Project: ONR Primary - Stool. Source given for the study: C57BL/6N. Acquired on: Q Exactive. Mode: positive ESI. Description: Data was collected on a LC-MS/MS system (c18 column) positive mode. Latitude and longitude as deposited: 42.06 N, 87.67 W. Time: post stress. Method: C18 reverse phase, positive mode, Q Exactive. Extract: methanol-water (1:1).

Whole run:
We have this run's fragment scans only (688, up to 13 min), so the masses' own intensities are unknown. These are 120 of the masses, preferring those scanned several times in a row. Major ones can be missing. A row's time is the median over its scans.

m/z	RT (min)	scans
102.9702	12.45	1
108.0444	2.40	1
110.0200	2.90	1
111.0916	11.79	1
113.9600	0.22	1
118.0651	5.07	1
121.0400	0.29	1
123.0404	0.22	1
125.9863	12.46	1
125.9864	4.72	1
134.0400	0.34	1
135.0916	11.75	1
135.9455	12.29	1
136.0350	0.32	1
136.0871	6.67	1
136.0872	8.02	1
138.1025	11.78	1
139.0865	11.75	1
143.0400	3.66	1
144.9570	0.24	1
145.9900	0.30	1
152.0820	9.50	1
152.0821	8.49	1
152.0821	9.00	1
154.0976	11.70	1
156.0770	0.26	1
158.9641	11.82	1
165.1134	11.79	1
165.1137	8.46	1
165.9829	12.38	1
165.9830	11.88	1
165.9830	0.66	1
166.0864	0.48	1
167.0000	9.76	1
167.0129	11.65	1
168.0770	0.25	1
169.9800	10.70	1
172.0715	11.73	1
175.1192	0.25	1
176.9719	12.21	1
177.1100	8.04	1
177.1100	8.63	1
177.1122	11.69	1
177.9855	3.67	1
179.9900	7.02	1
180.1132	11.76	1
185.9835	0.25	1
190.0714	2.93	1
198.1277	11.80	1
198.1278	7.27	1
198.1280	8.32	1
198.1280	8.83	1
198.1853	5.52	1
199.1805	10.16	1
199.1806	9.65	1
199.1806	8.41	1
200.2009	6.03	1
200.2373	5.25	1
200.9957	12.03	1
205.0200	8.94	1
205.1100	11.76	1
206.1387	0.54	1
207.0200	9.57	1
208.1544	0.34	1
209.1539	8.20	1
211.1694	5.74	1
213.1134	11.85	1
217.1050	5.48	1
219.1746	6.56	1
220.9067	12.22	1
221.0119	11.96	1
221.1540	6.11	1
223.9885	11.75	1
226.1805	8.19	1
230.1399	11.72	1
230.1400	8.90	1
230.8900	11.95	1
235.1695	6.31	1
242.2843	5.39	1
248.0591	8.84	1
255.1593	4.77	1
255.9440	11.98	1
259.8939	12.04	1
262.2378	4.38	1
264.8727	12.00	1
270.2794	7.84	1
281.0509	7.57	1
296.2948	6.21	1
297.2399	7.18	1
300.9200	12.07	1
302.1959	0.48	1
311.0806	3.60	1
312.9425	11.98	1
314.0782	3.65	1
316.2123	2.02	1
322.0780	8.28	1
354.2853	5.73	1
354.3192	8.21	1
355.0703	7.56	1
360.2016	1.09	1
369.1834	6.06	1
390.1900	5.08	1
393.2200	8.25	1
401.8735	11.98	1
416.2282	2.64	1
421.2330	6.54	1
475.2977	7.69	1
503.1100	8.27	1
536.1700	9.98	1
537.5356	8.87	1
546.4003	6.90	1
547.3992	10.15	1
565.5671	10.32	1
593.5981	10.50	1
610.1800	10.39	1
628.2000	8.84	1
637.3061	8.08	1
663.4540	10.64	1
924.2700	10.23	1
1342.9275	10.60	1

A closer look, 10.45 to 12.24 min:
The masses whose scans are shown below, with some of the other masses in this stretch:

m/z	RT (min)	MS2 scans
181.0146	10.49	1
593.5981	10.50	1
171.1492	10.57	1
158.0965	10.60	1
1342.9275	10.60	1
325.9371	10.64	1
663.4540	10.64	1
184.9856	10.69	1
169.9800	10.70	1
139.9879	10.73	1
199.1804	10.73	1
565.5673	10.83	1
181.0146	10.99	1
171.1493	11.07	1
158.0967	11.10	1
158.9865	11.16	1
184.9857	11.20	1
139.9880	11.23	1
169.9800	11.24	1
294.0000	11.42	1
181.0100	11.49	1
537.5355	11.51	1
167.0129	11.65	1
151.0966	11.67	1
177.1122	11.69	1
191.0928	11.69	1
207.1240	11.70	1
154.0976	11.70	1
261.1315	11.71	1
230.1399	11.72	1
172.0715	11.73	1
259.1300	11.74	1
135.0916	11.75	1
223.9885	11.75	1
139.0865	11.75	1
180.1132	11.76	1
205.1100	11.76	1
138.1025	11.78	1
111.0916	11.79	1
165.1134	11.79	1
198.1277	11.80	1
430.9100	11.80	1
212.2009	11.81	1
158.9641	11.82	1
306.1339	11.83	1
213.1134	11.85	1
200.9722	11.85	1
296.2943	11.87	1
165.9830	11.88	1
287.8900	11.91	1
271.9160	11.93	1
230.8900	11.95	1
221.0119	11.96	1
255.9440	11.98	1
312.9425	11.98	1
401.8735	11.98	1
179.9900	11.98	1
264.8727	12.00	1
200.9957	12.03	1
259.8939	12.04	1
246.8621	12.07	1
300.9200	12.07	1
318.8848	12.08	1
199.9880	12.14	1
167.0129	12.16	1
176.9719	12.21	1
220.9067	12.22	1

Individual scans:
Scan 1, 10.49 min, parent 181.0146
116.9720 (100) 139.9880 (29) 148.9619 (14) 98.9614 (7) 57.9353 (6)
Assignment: Likely inorganic or metal-containing ion. (p = 0.80)

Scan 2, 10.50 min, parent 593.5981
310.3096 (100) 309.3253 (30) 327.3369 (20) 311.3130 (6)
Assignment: Likely CCCCCCCCCCCCCCCCCC(=O)NCCNC(=O)CCCCCCCCCCCCCCCCC or a close isomer (C38H76N2O2, [M+H]+). (p = 0.75). Class: Fatty Acyls.
Fragment ions:
- 309.3253 = C20H41N2+
- 310.3096 = C20H40NO+
- 327.3369 = C20H43N2O+

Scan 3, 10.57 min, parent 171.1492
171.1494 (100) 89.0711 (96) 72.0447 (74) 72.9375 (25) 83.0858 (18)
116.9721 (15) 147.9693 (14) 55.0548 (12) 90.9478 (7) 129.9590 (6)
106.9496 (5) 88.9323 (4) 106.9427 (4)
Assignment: [M+H]+ of C9H18N2O; best candidate, uncertain: 3-Cyclohexyl-1,1-dimethylurea, CN(C)C(=O)NC1CCCCC1. (p = 0.58).
Candidates for C9H18N2O [M+H]+, with the chance of each:
- 3-Cyclohexyl-1,1-dimethylurea, CN(C)C(=O)NC1CCCCC1 (58%)
- none of these (42%)
Fragment ions:
- 55.0548 = C4H7+
- 72.0447 = C3H6NO+
- 83.0858 = C6H11+
- 89.0711 = C3H9N2O+
- 171.1494 = C9H19N2O+ precursor

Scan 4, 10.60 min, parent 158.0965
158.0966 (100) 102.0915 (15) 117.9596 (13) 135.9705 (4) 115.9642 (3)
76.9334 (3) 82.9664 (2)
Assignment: Likely inorganic or metal-containing ion. A better scan would help confirm this. (p = 0.73)

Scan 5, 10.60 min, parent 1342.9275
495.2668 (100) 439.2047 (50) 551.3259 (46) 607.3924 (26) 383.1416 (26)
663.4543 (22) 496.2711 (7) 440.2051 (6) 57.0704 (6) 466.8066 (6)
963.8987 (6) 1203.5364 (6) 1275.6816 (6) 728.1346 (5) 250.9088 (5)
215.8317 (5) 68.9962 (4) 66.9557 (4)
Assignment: Likely Tris(2,4-di-tert-butylphenyl)phosphate, CC(C)(C)c1ccc(OP(=O)(Oc2ccc(C(C)(C)C)cc2C(C)(C)C)Oc2ccc(C(C)(C)C)cc2C(C)(C)C)c(C(C)(C)C)c1 (C42H63O4P, [2M+NH4]+). (p = 0.77). Class: Organic phosphoric acids and derivatives. This ion alone may not settle the call.
Fragment ions:
- 57.0704 = C4H9+
- 68.9962 = C3HO2+

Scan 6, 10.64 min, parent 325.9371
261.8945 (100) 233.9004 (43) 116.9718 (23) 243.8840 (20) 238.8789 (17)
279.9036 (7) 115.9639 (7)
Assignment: Likely inorganic or metal-containing ion. (p = 0.80)

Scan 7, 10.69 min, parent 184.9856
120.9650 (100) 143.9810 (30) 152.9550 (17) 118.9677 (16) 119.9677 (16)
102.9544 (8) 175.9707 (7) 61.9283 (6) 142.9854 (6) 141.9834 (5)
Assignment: Likely inorganic or metal-containing ion. (p = 0.80)

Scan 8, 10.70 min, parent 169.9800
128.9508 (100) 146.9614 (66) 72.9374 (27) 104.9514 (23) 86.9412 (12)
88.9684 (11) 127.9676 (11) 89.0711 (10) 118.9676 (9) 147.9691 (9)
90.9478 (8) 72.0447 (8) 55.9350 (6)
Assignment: Likely inorganic or metal-containing ion. (p = 0.80)

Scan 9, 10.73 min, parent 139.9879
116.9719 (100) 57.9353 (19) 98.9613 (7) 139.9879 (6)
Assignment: Likely inorganic or metal-containing ion. (p = 0.80)

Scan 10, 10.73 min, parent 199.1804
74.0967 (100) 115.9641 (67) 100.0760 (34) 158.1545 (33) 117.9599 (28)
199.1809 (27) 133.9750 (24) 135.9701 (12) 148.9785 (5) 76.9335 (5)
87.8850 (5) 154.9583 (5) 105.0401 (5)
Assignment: Ion formula probably C11H23N2O+. (p = 0.77). Class: Organic carbonic acids and derivatives.
Fragment ions:
- 74.0967 = C4H12N+
- 100.0760 = C5H10NO+
- 158.1545 = C9H20NO+
- 199.1809 = C11H23N2O+ precursor

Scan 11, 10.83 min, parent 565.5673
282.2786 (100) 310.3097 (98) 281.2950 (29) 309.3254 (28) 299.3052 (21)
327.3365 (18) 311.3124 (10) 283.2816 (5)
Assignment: Likely N-[2-(hexadecanoylamino)ethyl]octadecanamide, CCCCCCCCCCCCCCCCCC(=O)NCCNC(=O)CCCCCCCCCCCCCCC or a close isomer (C36H72N2O2, [M+H]+). (p = 0.73). Class: Fatty Acyls.
Fragment ions:
- 281.2950 = C18H37N2+
- 282.2786 = C18H36NO+
- 299.3052 = C18H39N2O+
- 309.3254 = C20H41N2+
- 310.3097 = C20H40NO+
- 327.3365 = C20H43N2O+

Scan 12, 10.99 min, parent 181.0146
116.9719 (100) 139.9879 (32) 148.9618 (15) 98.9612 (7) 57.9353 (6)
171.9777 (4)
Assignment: Likely inorganic or metal-containing ion. (p = 0.80)

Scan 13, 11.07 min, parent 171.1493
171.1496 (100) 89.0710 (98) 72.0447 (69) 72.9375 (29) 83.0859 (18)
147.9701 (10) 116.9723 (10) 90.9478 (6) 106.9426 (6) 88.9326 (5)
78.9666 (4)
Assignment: [M+H]+ of C9H18N2O; best candidate, uncertain: 3-Cyclohexyl-1,1-dimethylurea, CN(C)C(=O)NC1CCCCC1. (p = 0.58).
Candidates for C9H18N2O [M+H]+, with the chance of each:
- 3-Cyclohexyl-1,1-dimethylurea, CN(C)C(=O)NC1CCCCC1 (58%)
- none of these (42%)
Fragment ions:
- 72.0447 = C3H6NO+
- 83.0859 = C6H11+
- 89.0710 = C3H9N2O+
- 171.1496 = C9H19N2O+ precursor

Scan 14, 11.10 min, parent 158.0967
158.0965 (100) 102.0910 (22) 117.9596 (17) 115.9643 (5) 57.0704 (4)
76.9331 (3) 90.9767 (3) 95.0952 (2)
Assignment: Likely inorganic or metal-containing ion. A better scan would help confirm this. (p = 0.78)

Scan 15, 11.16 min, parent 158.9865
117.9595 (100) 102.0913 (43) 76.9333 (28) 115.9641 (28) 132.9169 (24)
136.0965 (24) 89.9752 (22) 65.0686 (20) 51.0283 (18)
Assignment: Likely inorganic or metal-containing ion. (p = 0.80)

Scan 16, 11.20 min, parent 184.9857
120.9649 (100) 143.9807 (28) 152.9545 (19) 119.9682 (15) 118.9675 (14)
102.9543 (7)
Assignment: Likely inorganic or metal-containing ion. (p = 0.80)

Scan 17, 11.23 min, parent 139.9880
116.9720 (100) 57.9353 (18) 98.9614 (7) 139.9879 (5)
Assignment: Likely inorganic or metal-containing ion. (p = 0.80)

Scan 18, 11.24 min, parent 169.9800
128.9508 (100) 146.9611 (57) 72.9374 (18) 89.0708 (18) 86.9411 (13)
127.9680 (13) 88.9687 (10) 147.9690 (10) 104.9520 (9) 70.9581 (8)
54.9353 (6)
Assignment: Likely inorganic or metal-containing ion. (p = 0.80)

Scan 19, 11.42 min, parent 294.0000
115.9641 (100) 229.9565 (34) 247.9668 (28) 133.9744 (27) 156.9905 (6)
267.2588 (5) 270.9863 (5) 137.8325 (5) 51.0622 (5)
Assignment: Likely inorganic or metal-containing ion. (p = 0.80)

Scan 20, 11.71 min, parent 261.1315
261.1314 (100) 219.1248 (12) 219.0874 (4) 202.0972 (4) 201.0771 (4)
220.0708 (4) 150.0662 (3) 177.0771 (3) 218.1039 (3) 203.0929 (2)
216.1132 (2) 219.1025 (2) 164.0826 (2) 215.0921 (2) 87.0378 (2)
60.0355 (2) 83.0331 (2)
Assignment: Ion formula probably C10H22NaO6+. This ion alone may not settle the call.

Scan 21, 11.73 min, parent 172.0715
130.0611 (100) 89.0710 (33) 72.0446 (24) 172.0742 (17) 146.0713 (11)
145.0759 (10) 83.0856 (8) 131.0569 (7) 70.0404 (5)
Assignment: C6H10N3O3+; most likely C6H9N3O3 as [M+H]+. No structure assigned. (p = 0.88).
Fragment ions:
- 72.0446 = C3H6NO+
- 89.0710 = C3H9N2O+
- 130.0611 = C4H8N3O2+

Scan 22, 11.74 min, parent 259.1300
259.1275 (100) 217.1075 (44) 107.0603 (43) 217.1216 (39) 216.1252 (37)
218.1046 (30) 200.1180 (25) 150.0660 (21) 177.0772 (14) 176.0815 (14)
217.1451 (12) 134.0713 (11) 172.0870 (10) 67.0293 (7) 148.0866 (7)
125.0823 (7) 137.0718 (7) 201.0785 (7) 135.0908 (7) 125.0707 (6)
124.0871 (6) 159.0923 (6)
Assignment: Losses from the precursor: HNCO to 216.1252.

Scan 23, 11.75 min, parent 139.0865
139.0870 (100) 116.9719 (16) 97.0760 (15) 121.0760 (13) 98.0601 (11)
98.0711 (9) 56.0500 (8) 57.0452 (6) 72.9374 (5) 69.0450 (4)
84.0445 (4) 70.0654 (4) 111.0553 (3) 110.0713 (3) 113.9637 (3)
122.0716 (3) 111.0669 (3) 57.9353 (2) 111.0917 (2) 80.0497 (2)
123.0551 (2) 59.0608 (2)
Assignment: Ion formula probably C7H11N2O+. (p = 0.81).
Fragment ions:
- 56.0500 = C3H6N+
- 57.0452 = C2H5N2+
- 59.0608 = C2H7N2+
- 69.0450 = C3H5N2+
- 70.0654 = C4H8N+
- 80.0497 = C5H6N+
- 84.0445 = C4H6NO+
- 97.0760 = C5H9N2+
- 98.0601 = C5H8NO+
- 111.0553 = C5H7N2O+
- 111.0917 = C6H11N2+
- 121.0760 = C7H9N2+
- 123.0551 = C6H7N2O+
- 139.0870 = C7H11N2O+ precursor

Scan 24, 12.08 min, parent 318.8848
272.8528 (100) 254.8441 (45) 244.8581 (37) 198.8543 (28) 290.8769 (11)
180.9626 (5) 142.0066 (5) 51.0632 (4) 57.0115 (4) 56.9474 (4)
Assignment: Likely inorganic or metal-containing ion. (p = 0.80)

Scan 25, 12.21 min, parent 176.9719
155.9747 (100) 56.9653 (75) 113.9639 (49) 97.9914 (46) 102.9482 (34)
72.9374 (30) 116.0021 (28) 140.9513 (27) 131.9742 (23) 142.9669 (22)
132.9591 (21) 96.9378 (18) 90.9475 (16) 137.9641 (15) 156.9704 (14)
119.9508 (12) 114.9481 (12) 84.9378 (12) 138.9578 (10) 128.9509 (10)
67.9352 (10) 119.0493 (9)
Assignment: Likely inorganic or metal-containing ion. (p = 0.80)

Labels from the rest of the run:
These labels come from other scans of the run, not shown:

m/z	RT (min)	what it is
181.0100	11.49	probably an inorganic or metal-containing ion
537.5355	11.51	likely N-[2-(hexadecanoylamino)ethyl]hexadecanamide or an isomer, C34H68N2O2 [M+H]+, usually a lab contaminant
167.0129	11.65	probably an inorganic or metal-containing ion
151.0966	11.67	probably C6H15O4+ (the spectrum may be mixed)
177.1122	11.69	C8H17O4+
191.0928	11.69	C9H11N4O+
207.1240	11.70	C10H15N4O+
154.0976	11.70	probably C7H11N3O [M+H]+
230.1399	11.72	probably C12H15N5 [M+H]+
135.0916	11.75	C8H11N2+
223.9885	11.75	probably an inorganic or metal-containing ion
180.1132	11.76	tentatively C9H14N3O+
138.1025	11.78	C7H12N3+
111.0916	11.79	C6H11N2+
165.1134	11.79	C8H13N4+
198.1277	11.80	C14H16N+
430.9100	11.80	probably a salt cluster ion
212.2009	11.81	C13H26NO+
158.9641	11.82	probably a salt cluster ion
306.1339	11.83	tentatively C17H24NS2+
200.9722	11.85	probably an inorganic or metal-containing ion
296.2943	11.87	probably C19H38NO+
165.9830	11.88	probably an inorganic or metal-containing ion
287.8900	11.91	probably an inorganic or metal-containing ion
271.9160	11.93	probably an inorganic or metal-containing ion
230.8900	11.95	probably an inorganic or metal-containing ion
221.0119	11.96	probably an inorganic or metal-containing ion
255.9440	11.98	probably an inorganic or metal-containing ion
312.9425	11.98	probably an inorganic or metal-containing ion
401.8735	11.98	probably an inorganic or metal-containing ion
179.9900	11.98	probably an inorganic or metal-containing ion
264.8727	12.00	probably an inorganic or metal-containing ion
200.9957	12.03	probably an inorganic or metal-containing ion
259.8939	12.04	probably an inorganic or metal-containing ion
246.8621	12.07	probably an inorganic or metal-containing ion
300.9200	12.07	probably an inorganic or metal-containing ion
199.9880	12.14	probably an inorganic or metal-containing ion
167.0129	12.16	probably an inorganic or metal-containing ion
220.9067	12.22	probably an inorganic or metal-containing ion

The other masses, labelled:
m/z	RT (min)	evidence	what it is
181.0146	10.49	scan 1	probably an inorganic or metal-containing ion
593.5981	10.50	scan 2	likely CCCCCCCCCCCCCCCCCC(=O)NCCNC(=O)CCCCCCCCCCCCCCCCC or an isomer, C38H76N2O2 [M+H]+, usually a lab contaminant
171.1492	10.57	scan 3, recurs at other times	tentatively 3-Cyclohexyl-1,1-dimethylurea, C9H18N2O [M+H]+ (perhaps background, or a peak's tail)
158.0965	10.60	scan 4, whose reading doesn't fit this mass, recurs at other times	unknown (perhaps background, or a peak's tail)
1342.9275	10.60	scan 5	likely Tris(2,4-di-tert-butylphenyl)phosphate, C42H63O4P [2M+NH4]+, usually a lab contaminant
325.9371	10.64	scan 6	probably an inorganic or metal-containing ion
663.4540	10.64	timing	probably [M+H]+ of the molecule that gives 1342.9275 (likely Tris(2,4-di-tert-butylphenyl)phosphate), usually a lab contaminant
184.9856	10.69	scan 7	probably an inorganic or metal-containing ion
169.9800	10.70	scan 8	probably an inorganic or metal-containing ion
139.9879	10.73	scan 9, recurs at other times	probably an inorganic or metal-containing ion (perhaps background, or a peak's tail)
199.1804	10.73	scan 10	tentatively C11H23N2O+
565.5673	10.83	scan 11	likely N-[2-(hexadecanoylamino)ethyl]octadecanamide or an isomer, C36H72N2O2 [M+H]+, usually a lab contaminant
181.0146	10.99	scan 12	probably an inorganic or metal-containing ion
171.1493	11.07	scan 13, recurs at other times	tentatively 3-Cyclohexyl-1,1-dimethylurea, C9H18N2O [M+H]+ (perhaps background, or a peak's tail)
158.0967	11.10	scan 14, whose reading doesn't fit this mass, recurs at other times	unknown (perhaps background, or a peak's tail)
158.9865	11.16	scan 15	probably an inorganic or metal-containing ion
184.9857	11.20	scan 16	probably an inorganic or metal-containing ion
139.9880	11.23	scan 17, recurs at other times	probably an inorganic or metal-containing ion (perhaps background, or a peak's tail)
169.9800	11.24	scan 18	probably an inorganic or metal-containing ion
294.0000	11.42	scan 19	probably an inorganic or metal-containing ion
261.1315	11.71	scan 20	tentatively C10H22NaO6+
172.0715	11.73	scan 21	probably C6H9N3O3 [M+H]+
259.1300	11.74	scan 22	unknown
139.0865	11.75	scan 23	tentatively C7H11N2O+
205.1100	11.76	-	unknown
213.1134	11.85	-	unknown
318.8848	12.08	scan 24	probably an inorganic or metal-containing ion
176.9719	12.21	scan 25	probably an inorganic or metal-containing ion

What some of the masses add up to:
- At 10.60 min, 2 masses probably come from one molecule, likely Tris(2,4-di-tert-butylphenyl)phosphate (C42H63O4P), usually a lab contaminant: 1342.9275 [2M+NH4]+ and 663.4540 [M+H]+.